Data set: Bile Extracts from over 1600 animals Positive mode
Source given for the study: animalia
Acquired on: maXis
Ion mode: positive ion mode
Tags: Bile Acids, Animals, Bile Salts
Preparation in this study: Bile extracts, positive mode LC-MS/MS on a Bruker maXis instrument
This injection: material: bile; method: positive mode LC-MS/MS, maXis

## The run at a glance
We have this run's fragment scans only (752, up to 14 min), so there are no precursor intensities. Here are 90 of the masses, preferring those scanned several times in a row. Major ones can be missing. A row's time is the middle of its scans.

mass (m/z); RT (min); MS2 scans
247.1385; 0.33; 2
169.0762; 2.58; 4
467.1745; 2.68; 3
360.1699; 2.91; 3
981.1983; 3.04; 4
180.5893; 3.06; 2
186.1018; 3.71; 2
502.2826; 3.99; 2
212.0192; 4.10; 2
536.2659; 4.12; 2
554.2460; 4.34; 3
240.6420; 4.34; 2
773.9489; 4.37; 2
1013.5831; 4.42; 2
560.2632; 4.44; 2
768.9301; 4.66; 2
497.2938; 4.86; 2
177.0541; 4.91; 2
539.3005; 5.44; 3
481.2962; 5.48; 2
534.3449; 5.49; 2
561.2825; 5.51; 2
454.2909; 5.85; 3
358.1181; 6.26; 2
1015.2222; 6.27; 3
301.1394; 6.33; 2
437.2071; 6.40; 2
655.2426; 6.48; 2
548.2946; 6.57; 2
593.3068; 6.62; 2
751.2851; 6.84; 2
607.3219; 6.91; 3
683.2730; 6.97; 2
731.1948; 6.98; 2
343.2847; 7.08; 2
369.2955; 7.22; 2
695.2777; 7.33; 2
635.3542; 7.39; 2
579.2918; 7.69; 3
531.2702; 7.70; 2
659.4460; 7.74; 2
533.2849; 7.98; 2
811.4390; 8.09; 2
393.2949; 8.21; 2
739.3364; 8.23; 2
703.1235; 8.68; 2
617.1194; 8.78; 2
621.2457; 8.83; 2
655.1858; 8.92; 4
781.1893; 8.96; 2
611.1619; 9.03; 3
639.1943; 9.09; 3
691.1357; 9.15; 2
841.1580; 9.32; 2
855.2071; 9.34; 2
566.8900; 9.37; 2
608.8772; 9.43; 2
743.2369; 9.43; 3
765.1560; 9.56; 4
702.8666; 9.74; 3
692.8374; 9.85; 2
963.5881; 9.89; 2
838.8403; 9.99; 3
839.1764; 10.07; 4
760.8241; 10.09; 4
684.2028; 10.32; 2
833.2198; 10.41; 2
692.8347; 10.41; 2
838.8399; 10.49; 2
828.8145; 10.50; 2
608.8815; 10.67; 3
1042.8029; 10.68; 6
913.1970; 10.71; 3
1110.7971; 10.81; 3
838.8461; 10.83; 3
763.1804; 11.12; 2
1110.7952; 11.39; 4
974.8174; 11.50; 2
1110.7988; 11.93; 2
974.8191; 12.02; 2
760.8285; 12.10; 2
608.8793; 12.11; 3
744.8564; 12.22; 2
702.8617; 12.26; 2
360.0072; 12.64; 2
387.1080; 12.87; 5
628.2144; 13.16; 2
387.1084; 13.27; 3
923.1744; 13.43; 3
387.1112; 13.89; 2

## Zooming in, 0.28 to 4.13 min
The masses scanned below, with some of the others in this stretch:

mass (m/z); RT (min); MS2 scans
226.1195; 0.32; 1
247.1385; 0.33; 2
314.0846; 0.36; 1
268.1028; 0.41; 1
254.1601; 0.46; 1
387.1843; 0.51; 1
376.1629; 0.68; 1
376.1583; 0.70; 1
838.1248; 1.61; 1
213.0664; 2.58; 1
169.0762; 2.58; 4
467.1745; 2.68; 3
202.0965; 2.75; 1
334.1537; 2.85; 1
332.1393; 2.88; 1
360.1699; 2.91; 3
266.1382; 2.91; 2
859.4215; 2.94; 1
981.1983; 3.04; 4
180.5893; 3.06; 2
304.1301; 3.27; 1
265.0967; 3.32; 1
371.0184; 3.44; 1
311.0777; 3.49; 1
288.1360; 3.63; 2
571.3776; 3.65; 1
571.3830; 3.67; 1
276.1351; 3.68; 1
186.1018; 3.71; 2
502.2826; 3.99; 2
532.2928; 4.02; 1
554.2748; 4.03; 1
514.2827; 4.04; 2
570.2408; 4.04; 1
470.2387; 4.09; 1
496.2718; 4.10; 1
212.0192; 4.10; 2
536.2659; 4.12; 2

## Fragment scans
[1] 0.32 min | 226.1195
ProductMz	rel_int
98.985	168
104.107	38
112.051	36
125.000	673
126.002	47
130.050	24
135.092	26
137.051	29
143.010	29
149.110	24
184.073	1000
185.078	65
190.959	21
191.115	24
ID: The ion is C8H21NO4P+.
Peak assignments: 98.985 H4O4P+ (C8H17N lost) | 125.000 C2H6O4P+ (C6H15N lost) | 184.073 C5H15NO4P+ (C3H6 lost)

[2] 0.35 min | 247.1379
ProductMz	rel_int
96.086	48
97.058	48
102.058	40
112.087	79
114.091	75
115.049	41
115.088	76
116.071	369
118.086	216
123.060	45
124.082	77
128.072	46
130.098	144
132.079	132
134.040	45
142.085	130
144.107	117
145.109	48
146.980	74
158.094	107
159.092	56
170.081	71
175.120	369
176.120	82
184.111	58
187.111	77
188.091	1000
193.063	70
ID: C9H19N4O4+; most likely C9H18N4O4 as [M+H]+. No structure assigned. Likely class: Carboxylic acids and derivatives.
Peak assignments: 112.087 C5H10N3+ (C4H9NO4 lost) | 114.091 C6H12NO+ (C3H7N3O3 lost) | 115.049 C4H7N2O2+ (C5H12N2O2 lost) | 116.071 C5H10NO2+ (C4H9N3O2 lost) | 118.086 C5H12NO2+ (C4H7N3O2 lost) | 130.098 C5H12N3O+ (C4H7NO3 lost) | 142.085 C7H12NO2+ (C2H7N3O2 lost) | 170.081 C8H12NO3+ (CH7N3O lost) | 188.091 C8H14NO4+ (CH5N3 lost)
Structure candidates for C9H18N4O4 [M+H]+, most likely first: Octopine, CC(NC(CCCNC(=N)N)C(=O)O)C(=O)O 0.12 | CC(O)C(=O)NC(CCCNC(=N)N)C(=O)O (in silico) 0.08 | other 0.80

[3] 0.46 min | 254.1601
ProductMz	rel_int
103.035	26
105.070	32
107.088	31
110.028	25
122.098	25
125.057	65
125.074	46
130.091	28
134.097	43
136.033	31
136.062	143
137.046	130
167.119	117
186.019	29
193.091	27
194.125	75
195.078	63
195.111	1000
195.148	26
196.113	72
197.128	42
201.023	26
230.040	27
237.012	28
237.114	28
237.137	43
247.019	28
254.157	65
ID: Tentatively Verpacamide A, NC(N)=NCCCC1NC(=O)C2CCCN2C1=O or a related isomer (C11H19N5O2, [M+H]+). A better scan would help confirm this.
Peak assignments: 136.062 C5H6N5+ (C6H14O2 lost) | 137.046 C5H5N4O+ (C6H15NO lost) | 195.111 C10H15N2O2+ (CH5N3 lost) | 197.128 C10H17N2O2+ (CH3N3 lost)

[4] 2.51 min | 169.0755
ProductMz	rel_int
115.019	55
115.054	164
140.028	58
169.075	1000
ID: C11H9N2+; most likely C11H8N2 as [M+H]+. No structure assigned.
Peak assignments: 115.054 C9H7+ (C2H2N2 lost) | 169.075 C11H9N2+ precursor
Structure candidates for C11H8N2 [M+H]+, most likely first: Norharman, c1ccc2c(c1)[nH]c1cnccc12 0.44 | Carboline, c1ccc2c(c1)[nH]c1ncccc12 0.09 | other 0.47

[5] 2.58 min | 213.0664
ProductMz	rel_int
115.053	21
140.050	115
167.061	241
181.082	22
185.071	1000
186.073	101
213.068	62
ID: C12H9N2O2+; most likely C12H8N2O2 as [M+H]+. No structure assigned. A better scan would help confirm this.
Peak assignments: 140.050 C10H6N+ (C2H3NO2 lost) | 185.071 C11H9N2O+ (CO lost)
Structure candidates for C12H8N2O2 [M+H]+, most likely first: 9H-pyrido[3,4-b]indole-3-carboxylic acid, O=C(O)c1cc2c(cn1)[nH]c1ccccc12 0.17 | 1,6-Phenazinediol, O=c1cccc2[nH]c3c(O)cccc3nc1-2 0.03 | other 0.80

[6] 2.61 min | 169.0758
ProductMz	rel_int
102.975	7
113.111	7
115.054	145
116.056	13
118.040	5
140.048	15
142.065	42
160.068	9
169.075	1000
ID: Tentatively Norharman, c1ccc2c(c1)[nH]c1cnccc12 (C11H8N2, [M+H]+). Likely class: Indoles and derivatives.
Peak assignments: 115.054 C9H7+ (C2H2N2 lost) | 142.065 C10H8N+ (HCN lost) | 169.075 C11H9N2+ precursor
Structure candidates for C11H8N2 [M+H]+, most likely first: Norharman, c1ccc2c(c1)[nH]c1cnccc12 0.57 | 5-Carboline, c1ccc2c(c1)[nH]c1ccncc12 0.05 | other 0.38

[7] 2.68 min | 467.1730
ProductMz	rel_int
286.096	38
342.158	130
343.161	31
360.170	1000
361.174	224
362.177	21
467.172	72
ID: C21H28FN4O5S+; most likely C21H27FN4O5S as [M+H]+. No structure assigned. A better scan would help confirm this.
Peak assignments: 360.170 C19H23FN3O3+ (C2H5NO2S lost) | 467.172 C21H28FN4O5S+ precursor
Structure candidates for C21H27FN4O5S [M+H]+, most likely first: CCN1CCN(c2cc3c(cc2F)c(=O)c(C(=O)NCCS(=O)(=O)O)cn3C2CC2)CC1 (in silico) 0.11 | other 0.89

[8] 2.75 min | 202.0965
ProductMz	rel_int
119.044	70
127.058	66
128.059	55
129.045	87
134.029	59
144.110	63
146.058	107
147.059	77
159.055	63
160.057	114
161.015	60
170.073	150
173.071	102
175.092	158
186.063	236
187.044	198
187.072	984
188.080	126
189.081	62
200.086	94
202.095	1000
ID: Ranked ion formulas (unconfirmed): C11H12N3O+ 0.37. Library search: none.

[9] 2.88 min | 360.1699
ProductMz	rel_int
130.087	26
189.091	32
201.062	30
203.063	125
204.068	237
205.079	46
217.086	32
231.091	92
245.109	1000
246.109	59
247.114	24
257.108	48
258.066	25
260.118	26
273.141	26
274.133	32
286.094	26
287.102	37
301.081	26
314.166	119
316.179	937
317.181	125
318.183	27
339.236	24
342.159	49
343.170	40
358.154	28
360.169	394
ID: Tentative: Enrofloxacin (C19H22FN3O3, [M+H]+), n1(C2CC2)cc(C(=O)O)c(=O)c2cc(F)c(N3CCN(CC)CC3)cc21, or a close isomer. The isomer Grepafloxacin (Cc1c(F)c(N2CCNC(C)C2)cc2c1c(=O)c(C(=O)O)cn2C1CC1) fits about as well. Belongs to Organoheterocyclic compounds / Quinolines and derivatives.
Peak assignments: 204.068 C11H9FN2O+• | 245.109 C14H14FN2O+ (C5H9NO2 lost) | 257.108 C15H14FN2O+ (C4H9NO2 lost) | 258.066 C13H9FN3O2+ (C6H14O lost) | 314.166 C18H21FN3O+ (CH2O2 lost) | 316.179 C18H23FN3O+ (CO2 lost) | 342.159 C19H21FN3O2+ (H2O lost) | 360.169 C19H23FN3O3+ precursor

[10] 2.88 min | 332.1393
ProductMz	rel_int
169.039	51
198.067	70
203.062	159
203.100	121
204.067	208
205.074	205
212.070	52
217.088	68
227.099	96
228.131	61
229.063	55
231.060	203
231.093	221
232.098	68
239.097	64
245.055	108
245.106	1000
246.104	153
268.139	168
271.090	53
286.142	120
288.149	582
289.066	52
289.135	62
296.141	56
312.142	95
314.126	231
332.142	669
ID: Mass differences fit CO2 to 288.149. No confident formula. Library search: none.

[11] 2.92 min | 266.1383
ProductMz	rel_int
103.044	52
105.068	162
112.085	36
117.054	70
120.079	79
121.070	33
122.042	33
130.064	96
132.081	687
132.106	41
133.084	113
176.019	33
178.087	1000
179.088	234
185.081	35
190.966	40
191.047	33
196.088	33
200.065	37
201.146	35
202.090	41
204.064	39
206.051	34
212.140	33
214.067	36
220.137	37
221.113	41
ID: The ion is C14H20NO4+. A better scan would help confirm this.

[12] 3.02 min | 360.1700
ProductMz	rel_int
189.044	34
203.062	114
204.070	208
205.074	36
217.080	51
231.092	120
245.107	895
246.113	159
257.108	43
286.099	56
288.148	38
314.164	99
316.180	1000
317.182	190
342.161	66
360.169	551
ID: C19H22FN3O3, [M+H]+: Enrofloxacin or an isomer (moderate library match). OC(=O)c1cn(C2CC2)c2cc(N3CCN(CC)CC3)c(F)cc2c1=O. Belongs to Quinolines and derivatives.
Peak assignments: 203.062 C11H8FN2O+ (C8H15NO2 lost) | 204.070 C11H9FN2O+• | 286.099 C15H13FN3O2+ (C4H10O lost) | 314.164 C18H21FN3O+ (CH2O2 lost) | 316.180 C18H23FN3O+ (CO2 lost) | 342.161 C19H21FN3O2+ (H2O lost) | 360.169 C19H23FN3O3+ precursor

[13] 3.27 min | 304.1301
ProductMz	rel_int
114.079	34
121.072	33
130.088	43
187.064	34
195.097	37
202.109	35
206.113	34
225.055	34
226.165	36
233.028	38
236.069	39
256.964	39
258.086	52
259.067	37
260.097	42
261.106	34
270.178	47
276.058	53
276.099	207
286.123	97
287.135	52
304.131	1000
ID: Mass differences fit C2H4 to 276.099, C5H8 to 236.069. No confident formula. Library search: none.

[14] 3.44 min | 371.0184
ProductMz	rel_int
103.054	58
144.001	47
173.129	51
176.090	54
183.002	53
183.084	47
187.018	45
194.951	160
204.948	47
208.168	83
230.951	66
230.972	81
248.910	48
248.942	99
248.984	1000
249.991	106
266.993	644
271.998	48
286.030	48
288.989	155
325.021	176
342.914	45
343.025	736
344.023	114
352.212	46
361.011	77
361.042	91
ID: Mass differences fit CO to 343.025. Fragments with one fitting formula: 103.054 C8H7+. No confident formula. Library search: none.

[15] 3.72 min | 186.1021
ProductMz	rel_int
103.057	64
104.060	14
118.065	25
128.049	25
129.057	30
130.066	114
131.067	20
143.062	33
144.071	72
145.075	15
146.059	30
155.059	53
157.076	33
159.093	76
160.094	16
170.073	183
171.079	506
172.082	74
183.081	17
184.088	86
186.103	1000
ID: Ion formula probably C11H12N3+. Another ion of the same compound would help confirm this.
Peak assignments: 118.065 C8H8N+ (C3H4N2 lost) | 128.049 C9H6N+ (C2H6N2 lost) | 130.066 C9H8N+ (C2H4N2 lost) | 155.059 C10H7N2+ (CH5N lost) | 157.076 C10H9N2+ (CH3N lost) | 171.079 C10H9N3+• | 186.103 C11H12N3+ precursor

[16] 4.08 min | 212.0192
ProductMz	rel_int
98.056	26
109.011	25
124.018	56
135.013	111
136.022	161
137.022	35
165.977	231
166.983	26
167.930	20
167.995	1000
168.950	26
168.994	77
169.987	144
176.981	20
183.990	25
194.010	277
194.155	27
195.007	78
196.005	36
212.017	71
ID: The ion is C9H10NOS2+. A better scan would help confirm this.

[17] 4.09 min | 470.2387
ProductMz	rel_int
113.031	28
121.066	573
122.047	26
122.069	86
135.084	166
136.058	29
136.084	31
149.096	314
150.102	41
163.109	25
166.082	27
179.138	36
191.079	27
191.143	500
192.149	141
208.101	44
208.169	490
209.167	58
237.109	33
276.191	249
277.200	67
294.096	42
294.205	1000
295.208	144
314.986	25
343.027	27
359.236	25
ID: C23H36NO9+; most likely C23H35NO9 as [M+H]+. No structure assigned.
Peak assignments: 149.096 C10H13O+ | 191.143 C13H19O+ | 208.169 C13H22NO+ | 277.200 C14H29O5+ (C9H7NO4 lost) | 294.096 C14H16NO6+ (C9H20O3 lost) | 294.205 C17H28NO3+ (C6H8O6 lost)

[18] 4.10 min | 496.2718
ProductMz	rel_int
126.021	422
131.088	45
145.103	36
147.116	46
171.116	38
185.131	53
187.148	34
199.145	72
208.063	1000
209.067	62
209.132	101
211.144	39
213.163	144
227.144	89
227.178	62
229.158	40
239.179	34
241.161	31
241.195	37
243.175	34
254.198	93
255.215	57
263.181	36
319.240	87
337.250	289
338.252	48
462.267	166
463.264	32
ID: [M+H-H2O]+ of C26H43NO7S; probably CC(CCC(=O)NCCS(=O)(=O)O)C1CCC2C3C(O)CC4CC(O)CCC4(C)C3CC(=O)C12C or a near isomer.
Peak assignments: 126.021 C2H8NO3S+ | 131.088 C7H15S+ | 147.116 C11H15+ | 185.131 C14H17+ | 208.063 C7H14NO4S+ | 209.132 C16H17+ | 213.163 C16H21+ | 227.178 C17H23+ | 255.215 C16H31S+ | 319.240 C24H31+ | 337.250 C24H33O+

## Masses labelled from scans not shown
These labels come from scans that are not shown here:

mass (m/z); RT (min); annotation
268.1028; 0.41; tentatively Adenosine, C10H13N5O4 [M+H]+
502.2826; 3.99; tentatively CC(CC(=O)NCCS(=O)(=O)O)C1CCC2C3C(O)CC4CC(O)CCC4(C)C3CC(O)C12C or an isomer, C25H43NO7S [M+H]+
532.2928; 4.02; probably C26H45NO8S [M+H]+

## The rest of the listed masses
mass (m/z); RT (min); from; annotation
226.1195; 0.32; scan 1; C8H21NO4P+
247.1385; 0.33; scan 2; probably C9H18N4O4 [M+H]+
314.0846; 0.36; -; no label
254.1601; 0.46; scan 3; tentatively Verpacamide A or an isomer, C11H19N5O2 [M+H]+
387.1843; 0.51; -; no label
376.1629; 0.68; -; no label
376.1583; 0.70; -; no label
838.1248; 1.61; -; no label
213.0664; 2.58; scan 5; probably C12H8N2O2 [M+H]+
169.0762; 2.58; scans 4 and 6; tentatively Norharman, C11H8N2 [M+H]+
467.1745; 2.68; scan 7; probably C21H27FN4O5S [M+H]+
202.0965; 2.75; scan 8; no label
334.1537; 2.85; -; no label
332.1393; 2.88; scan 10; no label
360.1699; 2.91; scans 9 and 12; tentatively Enrofloxacin or an isomer, C19H22FN3O3 [M+H]+
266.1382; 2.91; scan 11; probably C14H20NO4+
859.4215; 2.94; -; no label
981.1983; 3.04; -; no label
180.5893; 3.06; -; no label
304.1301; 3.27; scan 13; no label
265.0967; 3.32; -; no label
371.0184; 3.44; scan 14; no label
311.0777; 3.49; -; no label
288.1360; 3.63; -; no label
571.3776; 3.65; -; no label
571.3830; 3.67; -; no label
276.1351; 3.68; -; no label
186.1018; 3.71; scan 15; tentatively C11H12N3+
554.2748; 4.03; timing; probably [M+Na]+ of the molecule that gives 532.2928 (C26H45NO8S)
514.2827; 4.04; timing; probably [M+H]+ of the molecule that gives 496.2718 (C26H43NO7S)
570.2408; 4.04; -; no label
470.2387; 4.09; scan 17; probably C23H35NO9 [M+H]+
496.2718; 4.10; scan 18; likely CC(CCC(=O)NCCS(=O)(=O)O)C1CCC2C3C(O)CC4CC(O)CCC4(C)C3CC(=O)C12C or an isomer, C26H43NO7S [M+H-H2O]+
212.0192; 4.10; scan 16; probably C9H10NOS2+
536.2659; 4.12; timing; probably [M+Na]+ of the molecule that gives 496.2718 (C26H43NO7S)

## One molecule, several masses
- At 4.02 min, 2 masses probably come from one molecule, C26H45NO8S: 532.2928 [M+H]+ and 554.2748 [M+Na]+.
- At 4.10 min, 3 masses probably come from one molecule, likely CC(CCC(=O)NCCS(=O)(=O)O)C1CCC2C3C(O)CC4CC(O)CCC4(C)C3CC(=O)C12C or an isomer (C26H43NO7S): 496.2718 [M+H-H2O]+, 514.2827 [M+H]+ and 536.2659 [M+Na]+.